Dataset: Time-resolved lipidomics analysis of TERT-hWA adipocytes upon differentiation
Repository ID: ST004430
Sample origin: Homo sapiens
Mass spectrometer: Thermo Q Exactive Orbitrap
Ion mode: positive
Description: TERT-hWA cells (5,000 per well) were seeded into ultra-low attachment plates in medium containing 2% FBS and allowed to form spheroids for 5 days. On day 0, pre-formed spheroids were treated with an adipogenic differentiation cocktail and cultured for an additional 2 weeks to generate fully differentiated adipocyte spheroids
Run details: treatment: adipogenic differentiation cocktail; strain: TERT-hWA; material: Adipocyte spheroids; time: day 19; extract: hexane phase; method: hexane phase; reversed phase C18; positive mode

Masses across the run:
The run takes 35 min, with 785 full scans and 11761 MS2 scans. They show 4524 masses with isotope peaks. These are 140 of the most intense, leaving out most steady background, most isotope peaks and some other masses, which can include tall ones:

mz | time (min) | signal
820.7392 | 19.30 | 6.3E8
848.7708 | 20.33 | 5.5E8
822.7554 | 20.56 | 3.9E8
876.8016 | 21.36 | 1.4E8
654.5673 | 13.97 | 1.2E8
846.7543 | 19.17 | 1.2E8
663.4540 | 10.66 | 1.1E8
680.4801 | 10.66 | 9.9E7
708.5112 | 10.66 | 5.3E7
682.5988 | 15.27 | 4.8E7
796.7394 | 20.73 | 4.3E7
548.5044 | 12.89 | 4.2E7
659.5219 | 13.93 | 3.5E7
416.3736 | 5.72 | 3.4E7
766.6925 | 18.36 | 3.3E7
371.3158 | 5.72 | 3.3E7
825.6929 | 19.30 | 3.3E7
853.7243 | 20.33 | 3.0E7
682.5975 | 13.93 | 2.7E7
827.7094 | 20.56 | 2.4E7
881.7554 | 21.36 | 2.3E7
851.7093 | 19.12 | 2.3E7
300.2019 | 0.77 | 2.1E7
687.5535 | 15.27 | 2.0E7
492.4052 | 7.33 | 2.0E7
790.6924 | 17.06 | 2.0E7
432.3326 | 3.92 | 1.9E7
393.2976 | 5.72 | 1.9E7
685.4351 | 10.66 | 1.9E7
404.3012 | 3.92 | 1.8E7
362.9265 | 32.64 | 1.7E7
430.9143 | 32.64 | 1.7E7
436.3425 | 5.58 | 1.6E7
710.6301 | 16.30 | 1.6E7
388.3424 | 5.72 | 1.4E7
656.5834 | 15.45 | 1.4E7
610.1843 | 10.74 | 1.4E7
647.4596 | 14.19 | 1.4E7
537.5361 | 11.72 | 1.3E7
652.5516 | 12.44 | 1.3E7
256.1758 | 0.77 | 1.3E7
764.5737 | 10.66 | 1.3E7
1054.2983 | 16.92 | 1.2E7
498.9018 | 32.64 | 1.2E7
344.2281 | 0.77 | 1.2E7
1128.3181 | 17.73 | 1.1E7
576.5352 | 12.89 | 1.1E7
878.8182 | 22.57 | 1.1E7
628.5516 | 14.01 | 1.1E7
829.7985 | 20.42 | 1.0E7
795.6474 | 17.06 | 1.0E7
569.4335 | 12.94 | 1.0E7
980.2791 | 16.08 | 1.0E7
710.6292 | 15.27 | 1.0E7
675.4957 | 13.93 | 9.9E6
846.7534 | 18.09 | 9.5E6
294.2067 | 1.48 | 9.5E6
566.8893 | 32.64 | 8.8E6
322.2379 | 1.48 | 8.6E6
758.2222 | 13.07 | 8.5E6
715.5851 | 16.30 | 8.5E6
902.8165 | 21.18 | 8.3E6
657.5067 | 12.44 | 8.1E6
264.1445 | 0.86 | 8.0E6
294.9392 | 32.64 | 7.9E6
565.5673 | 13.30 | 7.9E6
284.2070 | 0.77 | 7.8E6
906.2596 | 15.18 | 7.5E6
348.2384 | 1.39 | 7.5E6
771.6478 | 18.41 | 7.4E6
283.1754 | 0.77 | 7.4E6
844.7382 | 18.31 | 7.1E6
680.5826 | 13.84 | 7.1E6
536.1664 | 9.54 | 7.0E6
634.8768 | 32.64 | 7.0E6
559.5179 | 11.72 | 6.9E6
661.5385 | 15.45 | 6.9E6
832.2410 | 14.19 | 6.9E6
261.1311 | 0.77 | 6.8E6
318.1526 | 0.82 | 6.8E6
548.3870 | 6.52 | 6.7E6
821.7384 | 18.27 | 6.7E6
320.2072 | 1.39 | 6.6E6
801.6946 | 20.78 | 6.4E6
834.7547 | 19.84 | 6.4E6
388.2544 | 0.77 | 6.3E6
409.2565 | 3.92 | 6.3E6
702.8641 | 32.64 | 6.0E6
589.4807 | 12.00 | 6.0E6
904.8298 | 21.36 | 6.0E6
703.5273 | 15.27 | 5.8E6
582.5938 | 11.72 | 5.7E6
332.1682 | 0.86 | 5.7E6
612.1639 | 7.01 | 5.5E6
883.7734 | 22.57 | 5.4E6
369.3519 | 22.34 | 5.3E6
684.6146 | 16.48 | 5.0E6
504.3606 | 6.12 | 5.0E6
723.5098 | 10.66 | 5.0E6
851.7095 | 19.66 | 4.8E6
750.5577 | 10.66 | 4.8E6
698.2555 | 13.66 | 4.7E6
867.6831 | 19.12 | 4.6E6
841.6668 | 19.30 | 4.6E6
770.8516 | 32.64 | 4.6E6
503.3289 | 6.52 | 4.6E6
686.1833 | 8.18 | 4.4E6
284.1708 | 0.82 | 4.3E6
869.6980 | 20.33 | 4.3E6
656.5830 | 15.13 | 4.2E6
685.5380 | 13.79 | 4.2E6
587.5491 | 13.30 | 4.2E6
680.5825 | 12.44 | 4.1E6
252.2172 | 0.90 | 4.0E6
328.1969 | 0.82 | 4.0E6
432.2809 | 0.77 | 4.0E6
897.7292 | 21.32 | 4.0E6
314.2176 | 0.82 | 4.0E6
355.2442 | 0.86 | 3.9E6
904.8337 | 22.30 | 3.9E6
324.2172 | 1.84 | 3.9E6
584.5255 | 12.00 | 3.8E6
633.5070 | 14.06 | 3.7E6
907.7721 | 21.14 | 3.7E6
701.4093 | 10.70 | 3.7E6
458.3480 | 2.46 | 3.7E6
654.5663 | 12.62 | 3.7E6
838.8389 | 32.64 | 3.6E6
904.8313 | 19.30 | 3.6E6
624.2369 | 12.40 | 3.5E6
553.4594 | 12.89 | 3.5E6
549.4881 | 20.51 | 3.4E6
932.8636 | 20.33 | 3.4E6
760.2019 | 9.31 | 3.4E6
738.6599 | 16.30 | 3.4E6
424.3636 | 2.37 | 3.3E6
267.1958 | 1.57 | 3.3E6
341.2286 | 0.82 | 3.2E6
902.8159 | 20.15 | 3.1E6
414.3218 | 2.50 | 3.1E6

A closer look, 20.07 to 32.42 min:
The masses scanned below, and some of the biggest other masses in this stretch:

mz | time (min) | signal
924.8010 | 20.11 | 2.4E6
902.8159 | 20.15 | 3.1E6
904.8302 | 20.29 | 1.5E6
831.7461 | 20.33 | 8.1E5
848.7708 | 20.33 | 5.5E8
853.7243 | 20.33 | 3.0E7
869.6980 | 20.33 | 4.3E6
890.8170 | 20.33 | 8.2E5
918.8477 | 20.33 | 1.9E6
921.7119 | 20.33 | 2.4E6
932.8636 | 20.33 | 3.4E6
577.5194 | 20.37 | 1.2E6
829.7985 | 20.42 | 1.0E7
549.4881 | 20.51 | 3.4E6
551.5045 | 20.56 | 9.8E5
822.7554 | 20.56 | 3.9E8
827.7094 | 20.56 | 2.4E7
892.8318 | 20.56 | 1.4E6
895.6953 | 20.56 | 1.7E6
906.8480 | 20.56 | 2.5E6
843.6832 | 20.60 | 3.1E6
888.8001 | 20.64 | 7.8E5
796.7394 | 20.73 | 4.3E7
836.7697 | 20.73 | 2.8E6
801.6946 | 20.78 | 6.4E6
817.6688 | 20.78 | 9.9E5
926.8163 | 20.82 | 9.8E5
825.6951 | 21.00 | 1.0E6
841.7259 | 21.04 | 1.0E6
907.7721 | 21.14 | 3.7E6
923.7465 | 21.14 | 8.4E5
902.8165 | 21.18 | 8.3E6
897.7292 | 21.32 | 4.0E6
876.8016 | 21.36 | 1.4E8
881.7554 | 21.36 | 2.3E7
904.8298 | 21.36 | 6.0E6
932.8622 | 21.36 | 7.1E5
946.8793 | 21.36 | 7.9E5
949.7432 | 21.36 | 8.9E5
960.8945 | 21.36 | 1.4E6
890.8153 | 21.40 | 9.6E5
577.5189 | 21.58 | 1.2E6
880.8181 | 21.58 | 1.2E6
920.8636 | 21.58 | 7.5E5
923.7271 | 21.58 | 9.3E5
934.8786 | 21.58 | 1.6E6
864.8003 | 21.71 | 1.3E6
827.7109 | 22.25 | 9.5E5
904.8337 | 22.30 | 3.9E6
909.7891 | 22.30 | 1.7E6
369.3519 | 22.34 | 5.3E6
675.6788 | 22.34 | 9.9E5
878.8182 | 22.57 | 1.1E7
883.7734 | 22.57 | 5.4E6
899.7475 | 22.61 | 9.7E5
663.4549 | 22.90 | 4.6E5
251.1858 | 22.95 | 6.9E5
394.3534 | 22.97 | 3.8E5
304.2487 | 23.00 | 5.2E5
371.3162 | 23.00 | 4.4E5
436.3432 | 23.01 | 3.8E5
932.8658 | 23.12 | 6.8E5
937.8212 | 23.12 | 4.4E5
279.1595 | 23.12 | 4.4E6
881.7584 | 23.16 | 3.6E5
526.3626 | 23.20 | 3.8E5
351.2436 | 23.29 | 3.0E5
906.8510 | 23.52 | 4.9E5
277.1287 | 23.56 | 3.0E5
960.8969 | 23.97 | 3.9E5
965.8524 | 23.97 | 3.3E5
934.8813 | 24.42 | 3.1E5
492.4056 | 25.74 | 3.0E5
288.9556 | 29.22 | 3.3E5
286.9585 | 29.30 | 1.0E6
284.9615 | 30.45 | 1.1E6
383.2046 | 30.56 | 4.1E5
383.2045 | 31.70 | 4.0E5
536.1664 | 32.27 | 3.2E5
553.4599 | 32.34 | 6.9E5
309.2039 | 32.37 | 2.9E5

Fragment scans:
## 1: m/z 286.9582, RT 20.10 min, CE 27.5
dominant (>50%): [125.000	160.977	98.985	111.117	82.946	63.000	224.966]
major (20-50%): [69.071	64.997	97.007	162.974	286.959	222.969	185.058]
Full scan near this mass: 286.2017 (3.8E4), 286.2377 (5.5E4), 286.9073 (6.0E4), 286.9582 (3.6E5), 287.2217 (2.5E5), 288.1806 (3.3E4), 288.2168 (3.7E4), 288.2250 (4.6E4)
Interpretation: Ion formula C6H13Cl3O4P+; adduct and structure open. The selected precursor is its M+2 isotope peak. The spectrum may be mixed.

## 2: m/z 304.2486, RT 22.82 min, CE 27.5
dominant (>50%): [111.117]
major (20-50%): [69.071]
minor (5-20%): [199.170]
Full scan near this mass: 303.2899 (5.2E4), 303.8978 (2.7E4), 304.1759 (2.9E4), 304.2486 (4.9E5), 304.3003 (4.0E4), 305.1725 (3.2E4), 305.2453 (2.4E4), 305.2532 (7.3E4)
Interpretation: Ion formula C16H34NO4+; adduct and structure open. Class: Carboxylic acids and derivatives.
Peak assignments:
  69.071 C5H9+
  111.117 C8H15+
  199.170 C12H23O2+

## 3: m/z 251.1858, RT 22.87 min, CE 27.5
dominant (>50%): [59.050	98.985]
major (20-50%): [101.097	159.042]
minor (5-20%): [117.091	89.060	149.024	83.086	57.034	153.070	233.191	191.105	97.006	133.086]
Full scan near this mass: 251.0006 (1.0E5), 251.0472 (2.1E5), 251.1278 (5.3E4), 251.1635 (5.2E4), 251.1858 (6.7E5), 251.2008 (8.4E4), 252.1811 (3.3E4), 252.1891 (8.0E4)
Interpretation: Likely formula C12H26O5 ([M+H]+, ion C12H27O5+). Class: Organooxygen compounds.
Peak assignments:
  57.034 C3H5O+
  59.050 C3H7O+
  83.086 C6H11+
  89.060 C4H9O2+
  101.097 C6H13O+
  117.091 C6H13O2+
  133.086 C6H13O3+
Candidates for C12H26O5 [M+H]+, with the chance of each:
  Tetrapropylene glycol, CC(O)COC(C)COC(C)COC(C)CO 0.31
  1-[2-[2-(2-hydroxypropoxy)propoxy]propoxy]propan-2-ol, CC(O)COCC(C)OCC(C)OCC(C)O 0.06
  3-[3-[3-(3-hydroxypropoxy)propoxy]propoxy]propan-1-ol, OCCCOCCCOCCCOCCCO 0.05
  CC(O)COC(C)COCC(C)OCC(C)O 0.03
  none of these 0.55

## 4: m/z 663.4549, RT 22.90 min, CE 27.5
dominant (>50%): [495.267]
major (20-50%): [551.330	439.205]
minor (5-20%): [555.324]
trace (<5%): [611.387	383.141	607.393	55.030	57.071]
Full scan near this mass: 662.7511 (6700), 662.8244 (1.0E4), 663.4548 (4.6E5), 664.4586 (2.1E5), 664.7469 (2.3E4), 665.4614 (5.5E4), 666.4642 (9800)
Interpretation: Putatively Tris(2,4-di-tert-butylphenyl)phosphate (C42H63O4P, [M+H]+): CC(C)(C)c1ccc(OP(=O)(Oc2ccc(C(C)(C)C)cc2C(C)(C)C)Oc2ccc(C(C)(C)C)cc2C(C)(C)C)c(C(C)(C)C)c1. (Organic acids and derivatives > Organic phosphoric acids and derivatives).
Peak assignments:
  439.205 C26H32O4P+
  495.267 C30H40O4P+
  551.330 C34H48O4P+
  607.393 C38H56O4P+ loss of C4H8

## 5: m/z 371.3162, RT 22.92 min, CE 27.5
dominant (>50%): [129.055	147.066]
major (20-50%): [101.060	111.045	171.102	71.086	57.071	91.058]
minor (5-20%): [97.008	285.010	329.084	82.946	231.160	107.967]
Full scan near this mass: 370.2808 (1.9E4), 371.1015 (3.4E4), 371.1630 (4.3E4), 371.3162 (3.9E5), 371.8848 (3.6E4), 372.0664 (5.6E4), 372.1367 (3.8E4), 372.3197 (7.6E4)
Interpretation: C22H42O4, [M+H]+: Di(2-ethylhexyl) adipate or an isomer (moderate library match). CCCCC(CC)COC(=O)CCCCC(=O)OCC(CC)CCCC. Class: Lipids and lipid-like molecules / Fatty Acyls.
Peak assignments:
  57.071 C4H9+
  71.086 C5H11+
  101.060 C5H9O2+
  111.045 C6H7O2+
  129.055 C6H9O3+
  147.066 C6H11O4+

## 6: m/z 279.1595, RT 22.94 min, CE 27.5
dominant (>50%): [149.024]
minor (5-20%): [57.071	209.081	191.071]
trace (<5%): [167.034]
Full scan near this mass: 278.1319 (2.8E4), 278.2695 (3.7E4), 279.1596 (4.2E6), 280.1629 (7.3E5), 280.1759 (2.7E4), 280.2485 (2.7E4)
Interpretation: Likely formula C16H22O4 ([M+H]+, ion C16H23O4+). Class: Benzene and substituted derivatives.
Peak assignments:
  57.071 C4H9+
  149.024 C8H5O3+
  167.034 C8H7O4+
  191.071 C11H11O3+ loss of C5H12O
  209.081 C11H13O4+ loss of C5H10
Candidates for C16H22O4 [M+H]+, with the chance of each:
  2-O-pentan-2-yl 1-O-propyl benzene-1,2-dicarboxylate, CCCOC(=O)c1ccccc1C(=O)OC(C)CCC 0.06
  Dibutyl phthalate, CCCCOC(=O)c1ccccc1C(=O)OCCCC 0.04
  Diisobutyl phthalate, CC(C)COC(=O)c1ccccc1C(=O)OCC(C)C 0.03
  none of these 0.87

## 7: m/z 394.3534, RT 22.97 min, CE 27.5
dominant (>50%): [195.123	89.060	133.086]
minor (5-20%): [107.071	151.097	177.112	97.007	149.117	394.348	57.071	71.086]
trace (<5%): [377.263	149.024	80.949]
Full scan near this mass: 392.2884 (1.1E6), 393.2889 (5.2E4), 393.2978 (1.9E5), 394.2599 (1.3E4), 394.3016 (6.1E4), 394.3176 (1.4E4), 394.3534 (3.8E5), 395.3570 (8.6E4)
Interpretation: Likely formula C21H44O5 ([M+NH4]+, ion C21H48NO5+). Class: Organooxygen compounds.
Peak assignments:
  57.071 C4H9+
  71.086 C5H11+
  107.071 C4H11O3+
  149.117 C7H17O3+
  151.097 C6H15O4+
  195.123 C8H19O5+
Candidates for C21H44O5 [M+NH4]+, with the chance of each:
  2-[2-[2-(2-tridecoxyethoxy)ethoxy]ethoxy]ethanol, CCCCCCCCCCCCCOCCOCCOCCOCCO 0.13
  2-[2-[2-(2-tridecan-7-yloxyethoxy)ethoxy]ethoxy]ethanol, CCCCCCC(CCCCCC)OCCOCCOCCOCCO 0.06
  CCCCCCCCCCCC(C)OCCOCCOCCOCCO (in silico) 0.04
  none of these 0.77

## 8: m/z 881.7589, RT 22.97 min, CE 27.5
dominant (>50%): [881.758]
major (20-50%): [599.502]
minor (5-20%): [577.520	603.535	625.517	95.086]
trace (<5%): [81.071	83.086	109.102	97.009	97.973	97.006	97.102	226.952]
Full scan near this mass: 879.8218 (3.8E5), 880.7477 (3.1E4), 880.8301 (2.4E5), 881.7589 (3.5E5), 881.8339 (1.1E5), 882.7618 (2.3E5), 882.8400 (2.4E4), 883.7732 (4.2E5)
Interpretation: Likely formula C55H102O6 ([M+Na]+, ion C55H102NaO6+). Class: Glycerolipids.
Peak assignments:
  81.071 C6H9+
  83.086 C6H11+
  95.086 C7H11+
  97.102 C7H13+
  109.102 C8H13+
  599.502 C37H68NaO4+
  625.517 C39H70NaO4+
  881.758 C55H102NaO6+ precursor

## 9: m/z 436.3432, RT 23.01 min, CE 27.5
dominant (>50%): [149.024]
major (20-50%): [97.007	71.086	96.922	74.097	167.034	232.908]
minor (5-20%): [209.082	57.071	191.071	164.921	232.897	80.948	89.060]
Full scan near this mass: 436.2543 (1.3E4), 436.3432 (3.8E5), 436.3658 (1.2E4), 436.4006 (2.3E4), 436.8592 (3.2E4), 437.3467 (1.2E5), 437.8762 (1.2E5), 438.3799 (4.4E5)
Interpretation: Ion formula C26H46NO4+; adduct and structure open. Class: Benzene and substituted derivatives.
Peak assignments:
  57.071 C4H9+
  71.086 C5H11+
  149.024 C8H5O3+
  167.034 C8H7O4+
  191.071 C11H11O3+
  209.082 C11H13O4+

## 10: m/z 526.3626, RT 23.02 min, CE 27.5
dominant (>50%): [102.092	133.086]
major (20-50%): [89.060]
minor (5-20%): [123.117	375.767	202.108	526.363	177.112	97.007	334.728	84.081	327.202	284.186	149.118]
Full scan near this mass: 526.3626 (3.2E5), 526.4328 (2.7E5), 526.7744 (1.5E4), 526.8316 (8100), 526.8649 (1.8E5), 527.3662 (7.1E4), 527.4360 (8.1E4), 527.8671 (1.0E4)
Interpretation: Low-mass fragments fit 149.118 C7H17O3+, 133.086 C6H13O3+, 123.117 C9H15+, 102.092 C5H12NO+, 89.060 C4H9O2+, 84.081 C5H10N+. Often a marker: 133.086 (polyethylene glycol unit), 89.060 (polyethylene glycol unit); isomers are possible.

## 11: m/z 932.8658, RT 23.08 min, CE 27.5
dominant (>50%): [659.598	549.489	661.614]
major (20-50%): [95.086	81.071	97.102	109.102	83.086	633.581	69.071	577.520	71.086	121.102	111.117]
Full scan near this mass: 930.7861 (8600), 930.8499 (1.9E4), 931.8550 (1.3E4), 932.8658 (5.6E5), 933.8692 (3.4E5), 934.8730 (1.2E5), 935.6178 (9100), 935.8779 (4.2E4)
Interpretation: Level 3: TG 56:2 | C59H110O6 | [M+NH4]+. Only the total of carbons and double bonds is known.
Peak assignments:
  69.071 C5H9+
  71.086 C5H11+
  81.071 C6H9+
  83.086 C6H11+
  95.086 C7H11+
  97.102 C7H13+
  109.102 C8H13+
  111.117 C8H15+
  121.102 C9H13+
  549.489 C35H65O4+
  577.520 C37H69O4+
  659.598 C43H79O4+
  661.614 C43H81O4+

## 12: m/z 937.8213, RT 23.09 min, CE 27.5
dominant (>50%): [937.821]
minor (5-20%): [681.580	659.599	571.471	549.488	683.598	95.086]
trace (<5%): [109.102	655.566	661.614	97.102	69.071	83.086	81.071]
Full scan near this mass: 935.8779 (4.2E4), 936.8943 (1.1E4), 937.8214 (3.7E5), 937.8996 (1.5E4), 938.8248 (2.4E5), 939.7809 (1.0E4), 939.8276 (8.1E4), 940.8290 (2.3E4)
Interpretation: Comes out with scan 11, and the two masses fit one molecule, C59H110O6, as [M+NH4]+ there and [M+Na]+ here. So this ion is probably C59H110NaO6+.
Peak assignments:
  69.071 C5H9+
  81.071 C6H9+
  83.086 C6H11+
  95.086 C7H11+
  97.102 C7H13+
  109.102 C8H13+
  571.471 C35H64NaO4+
  655.566 C41H76NaO4+
  681.580 C43H78NaO4+
  937.821 C59H110NaO6+ precursor

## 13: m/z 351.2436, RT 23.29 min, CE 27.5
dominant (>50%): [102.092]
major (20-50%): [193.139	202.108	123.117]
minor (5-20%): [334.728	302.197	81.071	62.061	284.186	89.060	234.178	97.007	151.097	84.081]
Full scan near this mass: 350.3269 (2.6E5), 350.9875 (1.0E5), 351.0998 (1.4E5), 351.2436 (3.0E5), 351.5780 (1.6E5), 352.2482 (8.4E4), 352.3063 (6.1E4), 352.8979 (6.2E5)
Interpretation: Low-mass fragments fit 151.097 C6H15O4+, 123.117 C9H15+, 102.092 C5H12NO+, 89.060 C4H9O2+, 84.081 C5H10N+, 81.071 C6H9+, 62.061 C2H8NO+. The spectrum may be mixed.

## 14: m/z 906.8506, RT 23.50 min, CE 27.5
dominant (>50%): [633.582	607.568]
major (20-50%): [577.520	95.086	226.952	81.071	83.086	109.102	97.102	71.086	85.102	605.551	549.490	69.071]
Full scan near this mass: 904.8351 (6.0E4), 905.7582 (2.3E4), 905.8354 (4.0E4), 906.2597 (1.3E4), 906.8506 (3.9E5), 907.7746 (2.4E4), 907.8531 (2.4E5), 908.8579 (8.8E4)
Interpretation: [M+NH4]+ of TG 54:1, C57H108O6 (rule-based lipid annotation).
Peak assignments:
  69.071 C5H9+
  71.086 C5H11+
  81.071 C6H9+
  83.086 C6H11+
  85.102 C6H13+
  95.086 C7H11+
  97.102 C7H13+
  109.102 C8H13+
  549.490 C35H65O4+
  577.520 C37H69O4+
  605.551 C39H73O4+
  607.568 C39H75O4+
  633.582 C41H77O4+

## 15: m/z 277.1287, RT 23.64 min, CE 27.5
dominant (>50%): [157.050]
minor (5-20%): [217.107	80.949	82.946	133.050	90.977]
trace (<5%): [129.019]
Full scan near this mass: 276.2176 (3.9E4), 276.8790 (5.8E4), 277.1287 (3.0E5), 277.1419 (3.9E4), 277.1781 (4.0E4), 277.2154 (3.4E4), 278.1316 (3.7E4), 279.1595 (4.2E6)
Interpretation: [M+H]+ of C12H20O7, probably Triethyl citrate, CCOC(=O)CC(O)(CC(=O)OCC)C(=O)OCC. Class: Carboxylic acids and derivatives.
Peak assignments:
  129.019 C5H5O4+
  133.050 C5H9O4+
  157.050 C7H9O4+
  217.107 C10H17O5+ loss of C2H4O2
Candidates for C12H20O7 [M+H]+, with the chance of each:
  Triethyl citrate, CCOC(=O)CC(O)(CC(=O)OCC)C(=O)OCC 0.88
  none of these 0.12

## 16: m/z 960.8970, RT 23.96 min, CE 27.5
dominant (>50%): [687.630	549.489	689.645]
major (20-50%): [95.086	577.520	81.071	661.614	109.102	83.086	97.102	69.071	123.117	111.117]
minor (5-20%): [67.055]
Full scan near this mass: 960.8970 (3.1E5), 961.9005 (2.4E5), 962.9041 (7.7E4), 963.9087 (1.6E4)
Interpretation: [M+NH4]+ of TG 58:2, C61H114O6 (rule-based lipid annotation).
Peak assignments:
  67.055 C5H7+
  69.071 C5H9+
  81.071 C6H9+
  83.086 C6H11+
  95.086 C7H11+
  97.102 C7H13+
  109.102 C8H13+
  111.117 C8H15+
  123.117 C9H15+
  549.489 C35H65O4+
  577.520 C37H69O4+
  661.614 C43H81O4+
  687.630 C45H83O4+
  689.645 C45H85O4+

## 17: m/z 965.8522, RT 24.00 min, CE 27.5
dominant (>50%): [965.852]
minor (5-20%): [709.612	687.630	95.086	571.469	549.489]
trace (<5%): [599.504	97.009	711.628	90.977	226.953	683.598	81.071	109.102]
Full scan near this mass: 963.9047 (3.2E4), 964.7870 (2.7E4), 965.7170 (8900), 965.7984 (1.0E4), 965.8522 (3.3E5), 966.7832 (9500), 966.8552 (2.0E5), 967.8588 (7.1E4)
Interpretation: Comes out with scan 16, and together they fit one molecule, C61H114O6, as [M+NH4]+ there and [M+Na]+ here. The ion is then C61H114NaO6+.
Peak assignments:
  81.071 C6H9+
  95.086 C7H11+
  109.102 C8H13+
  709.612 C45H82NaO4+
  711.628 C45H84NaO4+
  965.852 C61H114NaO6+ precursor

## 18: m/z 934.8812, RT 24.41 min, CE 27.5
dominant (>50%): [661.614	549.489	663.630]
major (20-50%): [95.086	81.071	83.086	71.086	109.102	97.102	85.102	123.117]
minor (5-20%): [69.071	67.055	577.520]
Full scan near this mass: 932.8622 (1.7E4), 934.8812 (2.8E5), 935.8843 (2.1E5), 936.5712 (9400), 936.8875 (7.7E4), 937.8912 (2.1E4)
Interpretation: [M+NH4]+ of TG 56:1, C59H112O6 (rule-based lipid annotation). Only the total of carbons and double bonds is known.
Peak assignments:
  67.055 C5H7+
  69.071 C5H9+
  71.086 C5H11+
  81.071 C6H9+
  83.086 C6H11+
  85.102 C6H13+
  95.086 C7H11+
  97.102 C7H13+
  109.102 C8H13+
  123.117 C9H15+
  549.489 C35H65O4+
  577.520 C37H69O4+
  661.614 C43H81O4+
  663.630 C43H83O4+

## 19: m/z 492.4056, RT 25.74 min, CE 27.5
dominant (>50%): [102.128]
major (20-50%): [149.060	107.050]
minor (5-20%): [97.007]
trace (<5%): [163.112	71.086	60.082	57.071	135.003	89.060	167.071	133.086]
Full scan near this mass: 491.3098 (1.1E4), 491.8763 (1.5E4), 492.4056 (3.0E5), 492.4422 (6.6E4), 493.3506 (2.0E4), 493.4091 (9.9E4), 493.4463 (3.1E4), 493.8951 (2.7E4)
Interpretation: Best ion formula, uncertain: C30H54NO4+.
Peak assignments:
  107.050 C7H7O+
  149.060 C9H9O2+
  163.112 C11H15O+

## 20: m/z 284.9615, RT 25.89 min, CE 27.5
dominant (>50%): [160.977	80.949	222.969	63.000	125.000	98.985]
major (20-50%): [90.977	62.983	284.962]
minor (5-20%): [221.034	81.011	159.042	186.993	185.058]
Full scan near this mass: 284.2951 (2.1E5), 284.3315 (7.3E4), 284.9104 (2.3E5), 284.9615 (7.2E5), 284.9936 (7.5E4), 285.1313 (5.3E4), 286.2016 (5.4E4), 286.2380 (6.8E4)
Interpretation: C6H12Cl3O4P, seen as [M+H]+; assigned to Tris(2-chloroethyl) phosphate, O=P(OCCCl)(OCCCl)OCCCl. Class: Organic phosphoric acids and derivatives.
Candidates for C6H12Cl3O4P [M+H]+, with the chance of each:
  Tris(2-chloroethyl) phosphate, O=P(OCCCl)(OCCCl)OCCCl 0.99
  none of these 0.01

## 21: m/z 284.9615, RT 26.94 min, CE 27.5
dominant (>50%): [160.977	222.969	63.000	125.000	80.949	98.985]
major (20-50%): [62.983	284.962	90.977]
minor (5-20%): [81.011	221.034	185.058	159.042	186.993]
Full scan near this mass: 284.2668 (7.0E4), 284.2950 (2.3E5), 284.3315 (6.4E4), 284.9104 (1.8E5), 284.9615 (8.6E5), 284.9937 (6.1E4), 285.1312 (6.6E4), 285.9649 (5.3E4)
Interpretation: C6H12Cl3O4P, seen as [M+H]+; assigned to Tris(2-chloroethyl) phosphate, O=P(OCCCl)(OCCCl)OCCCl. Class: Organic phosphoric acids and derivatives.
Candidates for C6H12Cl3O4P [M+H]+, with the chance of each:
  Tris(2-chloroethyl) phosphate, O=P(OCCCl)(OCCCl)OCCCl 0.99
  none of these 0.01

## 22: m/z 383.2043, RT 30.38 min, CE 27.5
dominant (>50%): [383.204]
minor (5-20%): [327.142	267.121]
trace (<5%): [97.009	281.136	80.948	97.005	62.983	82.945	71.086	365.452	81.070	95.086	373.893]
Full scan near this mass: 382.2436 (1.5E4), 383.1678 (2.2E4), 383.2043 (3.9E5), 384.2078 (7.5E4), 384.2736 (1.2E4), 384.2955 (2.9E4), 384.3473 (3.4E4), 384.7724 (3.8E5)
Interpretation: Tributyl citrate, CCCCOC(=O)CC(O)(CC(=O)OCCCC)C(=O)OCCCC or a close isomer (C18H32O7, [M+Na]+). Class: Carboxylic acids and derivatives.
Peak assignments:
  71.086 C5H11+
  81.070 C6H9+
  95.086 C7H11+
  267.121 C12H20NaO5+
  281.136 C13H22NaO5+
  327.142 C14H24NaO7+ loss of C4H8
  383.204 C18H32NaO7+ precursor
Candidates for C18H32O7 [M+Na]+, with the chance of each:
  Tributyl citrate, CCCCOC(=O)CC(O)(CC(=O)OCCCC)C(=O)OCCCC 0.39
  tris(2-methylpropyl) 2-hydroxypropane-1,2,3-tricarboxylate, CC(C)COC(=O)CC(O)(CC(=O)OCC(C)C)C(=O)OCC(C)C 0.07
  none of these 0.54

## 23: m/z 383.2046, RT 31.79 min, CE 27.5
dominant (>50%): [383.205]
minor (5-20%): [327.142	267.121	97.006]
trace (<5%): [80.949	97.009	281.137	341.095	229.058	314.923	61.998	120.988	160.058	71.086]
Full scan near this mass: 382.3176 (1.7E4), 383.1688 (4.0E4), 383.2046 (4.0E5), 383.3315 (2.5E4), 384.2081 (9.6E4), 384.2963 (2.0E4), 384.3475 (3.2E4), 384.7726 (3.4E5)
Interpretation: Tributyl citrate, CCCCOC(=O)CC(O)(CC(=O)OCCCC)C(=O)OCCCC or a close isomer (C18H32O7, [M+Na]+). Class: Carboxylic acids and derivatives.
Peak assignments:
  71.086 C5H11+
  267.121 C12H20NaO5+
  281.137 C13H22NaO5+
  327.142 C14H24NaO7+ loss of C4H8
  383.205 C18H32NaO7+ precursor
Candidates for C18H32O7 [M+Na]+, with the chance of each:
  Tributyl citrate, CCCCOC(=O)CC(O)(CC(=O)OCCCC)C(=O)OCCCC 0.40
  tris(2-methylpropyl) 2-hydroxypropane-1,2,3-tricarboxylate, CC(C)COC(=O)CC(O)(CC(=O)OCC(C)C)C(=O)OCC(C)C 0.07
  none of these 0.53

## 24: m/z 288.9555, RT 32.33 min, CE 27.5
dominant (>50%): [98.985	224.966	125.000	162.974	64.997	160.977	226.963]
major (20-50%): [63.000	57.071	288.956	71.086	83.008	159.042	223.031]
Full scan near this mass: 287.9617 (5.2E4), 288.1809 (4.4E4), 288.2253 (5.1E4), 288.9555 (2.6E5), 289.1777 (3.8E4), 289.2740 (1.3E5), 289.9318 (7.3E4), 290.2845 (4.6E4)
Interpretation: Low-mass fragments fit 71.086 C5H11+. The spectrum may be mixed.

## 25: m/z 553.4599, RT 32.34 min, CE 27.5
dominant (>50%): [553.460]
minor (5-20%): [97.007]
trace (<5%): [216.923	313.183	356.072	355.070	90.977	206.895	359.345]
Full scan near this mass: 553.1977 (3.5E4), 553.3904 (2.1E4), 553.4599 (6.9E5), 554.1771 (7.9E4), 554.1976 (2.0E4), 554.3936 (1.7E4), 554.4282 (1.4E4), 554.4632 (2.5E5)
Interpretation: Ion formula C35H62NaO3+; adduct and structure open. Another ion of the same compound would help confirm this.

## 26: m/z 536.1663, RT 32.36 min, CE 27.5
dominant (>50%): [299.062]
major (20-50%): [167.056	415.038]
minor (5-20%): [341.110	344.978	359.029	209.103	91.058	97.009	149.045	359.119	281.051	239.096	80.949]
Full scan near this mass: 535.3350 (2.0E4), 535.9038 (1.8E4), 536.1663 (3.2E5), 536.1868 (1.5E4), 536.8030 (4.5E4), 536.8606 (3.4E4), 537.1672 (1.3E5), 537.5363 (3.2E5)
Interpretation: Reads as siloxane background ion.

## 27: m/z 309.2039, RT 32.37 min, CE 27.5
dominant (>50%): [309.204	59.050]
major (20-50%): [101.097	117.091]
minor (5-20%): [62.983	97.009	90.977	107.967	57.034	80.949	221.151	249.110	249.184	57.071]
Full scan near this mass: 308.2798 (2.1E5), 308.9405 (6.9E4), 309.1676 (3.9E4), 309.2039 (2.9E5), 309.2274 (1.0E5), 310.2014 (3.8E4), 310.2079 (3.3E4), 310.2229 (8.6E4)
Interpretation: [M+Na]+ of C16H30O4, probably 2,2,4-Trimethyl-1,3-pentadienol diisobutyrate, CC(C)C(=O)OCC(C)(C)C(OC(=O)C(C)C)C(C)C. Class: Carboxylic acids and derivatives. Another ion of the same compound would help confirm this. The spectrum may be mixed.
Peak assignments:
  57.034 C3H5O+
  57.071 C4H9+
  59.050 C3H7O+
  101.097 C6H13O+
  117.091 C6H13O2+
  221.151 C12H22NaO2+ loss of C4H8O2
  249.184 C14H26NaO2+ loss of C2H4O2
  309.204 C16H30NaO4+ precursor

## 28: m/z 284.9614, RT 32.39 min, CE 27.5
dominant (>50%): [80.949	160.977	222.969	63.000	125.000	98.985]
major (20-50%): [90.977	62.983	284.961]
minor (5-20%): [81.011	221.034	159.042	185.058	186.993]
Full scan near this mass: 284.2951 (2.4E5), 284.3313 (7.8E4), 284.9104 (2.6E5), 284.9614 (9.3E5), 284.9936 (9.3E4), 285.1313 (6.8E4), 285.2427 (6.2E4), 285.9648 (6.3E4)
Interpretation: C6H12Cl3O4P, seen as [M+H]+; assigned to Tris(2-chloroethyl) phosphate, O=P(OCCCl)(OCCCl)OCCCl. Class: Organic phosphoric acids and derivatives.
Candidates for C6H12Cl3O4P [M+H]+, with the chance of each:
  Tris(2-chloroethyl) phosphate, O=P(OCCCl)(OCCCl)OCCCl 0.99
  none of these 0.01

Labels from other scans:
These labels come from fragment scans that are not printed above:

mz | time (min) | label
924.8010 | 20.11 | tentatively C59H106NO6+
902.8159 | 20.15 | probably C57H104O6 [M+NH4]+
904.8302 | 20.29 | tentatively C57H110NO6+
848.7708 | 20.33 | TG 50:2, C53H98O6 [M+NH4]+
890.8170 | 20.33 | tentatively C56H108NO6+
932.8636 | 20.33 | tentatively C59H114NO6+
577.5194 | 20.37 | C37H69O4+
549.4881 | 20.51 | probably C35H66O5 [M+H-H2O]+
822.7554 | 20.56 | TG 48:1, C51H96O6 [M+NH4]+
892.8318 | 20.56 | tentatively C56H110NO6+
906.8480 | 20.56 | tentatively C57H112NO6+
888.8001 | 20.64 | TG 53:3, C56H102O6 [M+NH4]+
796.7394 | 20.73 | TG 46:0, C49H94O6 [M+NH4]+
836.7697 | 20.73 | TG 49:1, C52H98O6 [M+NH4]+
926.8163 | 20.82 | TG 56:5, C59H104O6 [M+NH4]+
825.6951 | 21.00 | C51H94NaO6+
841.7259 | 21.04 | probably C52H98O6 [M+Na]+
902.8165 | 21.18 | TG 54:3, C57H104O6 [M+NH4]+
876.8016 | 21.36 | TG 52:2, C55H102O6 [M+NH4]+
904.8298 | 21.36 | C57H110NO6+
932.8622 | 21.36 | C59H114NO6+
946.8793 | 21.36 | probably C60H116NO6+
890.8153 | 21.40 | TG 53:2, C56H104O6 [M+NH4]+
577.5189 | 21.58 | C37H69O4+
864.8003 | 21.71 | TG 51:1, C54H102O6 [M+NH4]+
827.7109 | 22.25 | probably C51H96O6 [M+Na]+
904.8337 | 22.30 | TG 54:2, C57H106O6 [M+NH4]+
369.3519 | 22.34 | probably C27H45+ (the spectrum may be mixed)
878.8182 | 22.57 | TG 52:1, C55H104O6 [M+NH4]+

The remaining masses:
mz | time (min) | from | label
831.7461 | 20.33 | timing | probably [M+H]+ of the molecule that gives 848.7708 (TG 50:2)
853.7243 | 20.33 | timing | probably [M+Na]+ of the molecule that gives 848.7708 (TG 50:2)
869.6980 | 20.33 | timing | probably [M+K]+ of the molecule that gives 848.7708 (TG 50:2)
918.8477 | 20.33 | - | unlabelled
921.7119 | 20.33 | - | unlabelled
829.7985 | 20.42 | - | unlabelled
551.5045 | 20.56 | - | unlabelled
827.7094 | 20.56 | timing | probably [M+Na]+ of the molecule that gives 822.7554 (TG 48:1)
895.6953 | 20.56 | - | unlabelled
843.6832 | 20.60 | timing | probably [M+K]+ of the molecule that gives 822.7554 (TG 48:1)
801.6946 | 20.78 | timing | probably [M+Na]+ of the molecule that gives 796.7394 (TG 46:0)
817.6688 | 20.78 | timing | probably [M+K]+ of the molecule that gives 796.7394 (TG 46:0)
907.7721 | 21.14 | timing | probably [M+Na]+ of the molecule that gives 902.8165 (TG 54:3)
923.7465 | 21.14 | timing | probably [M+K]+ of the molecule that gives 902.8165 (TG 54:3)
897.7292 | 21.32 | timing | probably [M+K]+ of the molecule that gives 876.8016 (TG 52:2)
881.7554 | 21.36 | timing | probably [M+Na]+ of the molecule that gives 876.8016 (TG 52:2)
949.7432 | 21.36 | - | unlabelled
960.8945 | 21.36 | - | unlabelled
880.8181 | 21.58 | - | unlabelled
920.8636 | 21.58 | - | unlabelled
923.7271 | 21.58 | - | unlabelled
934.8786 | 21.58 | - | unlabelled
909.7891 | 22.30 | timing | probably [M+Na]+ of the molecule that gives 904.8337 (TG 54:2)
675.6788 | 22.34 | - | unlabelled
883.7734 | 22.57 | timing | probably [M+Na]+ of the molecule that gives 878.8182 (TG 52:1)
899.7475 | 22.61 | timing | probably [M+K]+ of the molecule that gives 878.8182 (TG 52:1)
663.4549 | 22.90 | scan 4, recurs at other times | putatively Tris(2,4-di-tert-butylphenyl)phosphate, C42H63O4P [M+H]+, usually a lab contaminant (perhaps background, or a peak's tail)
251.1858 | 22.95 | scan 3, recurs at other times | probably C12H26O5 [M+H]+ (perhaps background, or a peak's tail)
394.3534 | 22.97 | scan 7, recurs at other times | probably C21H44O5 [M+NH4]+ (perhaps background, or a peak's tail)
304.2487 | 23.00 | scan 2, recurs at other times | C16H34NO4+ (perhaps background, or a peak's tail)
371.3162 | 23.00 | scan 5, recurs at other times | tentatively Di(2-ethylhexyl) adipate or an isomer, C22H42O4 [M+H]+, usually a lab contaminant (perhaps background, or a peak's tail)
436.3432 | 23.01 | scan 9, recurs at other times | C26H46NO4+ (perhaps background, or a peak's tail)
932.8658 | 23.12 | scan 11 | TG 56:2, C59H110O6 [M+NH4]+
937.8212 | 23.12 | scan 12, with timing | probably [M+Na]+ of the molecule that gives 932.8658 (TG 56:2)
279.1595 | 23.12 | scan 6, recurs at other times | probably C16H22O4 [M+H]+ (perhaps background, or a peak's tail)
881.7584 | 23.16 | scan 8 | probably C55H102O6 [M+Na]+
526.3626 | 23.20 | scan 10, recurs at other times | unlabelled (perhaps background, or a peak's tail)
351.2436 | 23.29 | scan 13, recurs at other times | unlabelled (perhaps background, or a peak's tail)
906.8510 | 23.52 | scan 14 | TG 54:1, C57H108O6 [M+NH4]+
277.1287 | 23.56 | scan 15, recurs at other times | likely Triethyl citrate, C12H20O7 [M+H]+, usually a lab contaminant (perhaps background, or a peak's tail)
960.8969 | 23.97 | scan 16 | TG 58:2, C61H114O6 [M+NH4]+
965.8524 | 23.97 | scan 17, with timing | probably [M+Na]+ of the molecule that gives 960.8969 (TG 58:2)
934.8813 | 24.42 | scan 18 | TG 56:1, C59H112O6 [M+NH4]+
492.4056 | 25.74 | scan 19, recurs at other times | tentatively C30H54NO4+ (perhaps background, or a peak's tail)
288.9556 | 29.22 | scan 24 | unlabelled
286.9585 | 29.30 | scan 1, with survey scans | probably an isotope peak of 284.9615
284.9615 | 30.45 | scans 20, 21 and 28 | Tris(2-chloroethyl) phosphate, C6H12Cl3O4P [M+H]+, usually a lab contaminant
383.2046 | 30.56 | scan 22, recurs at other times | Tributyl citrate or an isomer, C18H32O7 [M+Na]+, usually a lab contaminant (perhaps background, or a peak's tail)
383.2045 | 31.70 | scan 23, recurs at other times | Tributyl citrate or an isomer, C18H32O7 [M+Na]+, usually a lab contaminant (perhaps background, or a peak's tail)
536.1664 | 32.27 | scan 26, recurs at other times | probably a siloxane background ion (perhaps background, or a peak's tail)
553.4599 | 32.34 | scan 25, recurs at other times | probably C35H62NaO3+ (perhaps background, or a peak's tail)
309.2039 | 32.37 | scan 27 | likely 2,2,4-Trimethyl-1,3-pentadienol diisobutyrate, C16H30O4 [M+Na]+ (the spectrum may be mixed), usually a lab contaminant

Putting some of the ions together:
- At 20.33 min, 4 masses probably come from one molecule, TG 50:2 (C53H98O6): 848.7708 [M+NH4]+, 831.7461 [M+H]+, 853.7243 [M+Na]+ and 869.6980 [M+K]+.
- At 20.56 min, 3 masses probably come from one molecule, TG 48:1 (C51H96O6): 822.7554 [M+NH4]+, 827.7094 [M+Na]+ and 843.6832 [M+K]+.
- At 20.73 min, 3 masses probably come from one molecule, TG 46:0 (C49H94O6): 796.7394 [M+NH4]+, 801.6946 [M+Na]+ and 817.6688 [M+K]+.
- At 21.18 min, 3 masses probably come from one molecule, TG 54:3 (C57H104O6): 902.8165 [M+NH4]+, 907.7721 [M+Na]+ and 923.7465 [M+K]+.
- At 21.36 min, 3 masses probably come from one molecule, TG 52:2 (C55H102O6): 876.8016 [M+NH4]+, 881.7554 [M+Na]+ and 897.7292 [M+K]+.
- At 22.30 min, 2 masses probably come from one molecule, TG 54:2 (C57H106O6): 904.8337 [M+NH4]+ and 909.7891 [M+Na]+.
- At 22.57 min, 3 masses probably come from one molecule, TG 52:1 (C55H104O6): 878.8182 [M+NH4]+, 883.7734 [M+Na]+ and 899.7475 [M+K]+.
- At 23.12 min, 2 masses probably come from one molecule, TG 56:2 (C59H110O6): 932.8658 [M+NH4]+ and 937.8212 [M+Na]+.
- At 23.97 min, 2 masses probably come from one molecule, TG 58:2 (C61H114O6): 960.8969 [M+NH4]+ and 965.8524 [M+Na]+.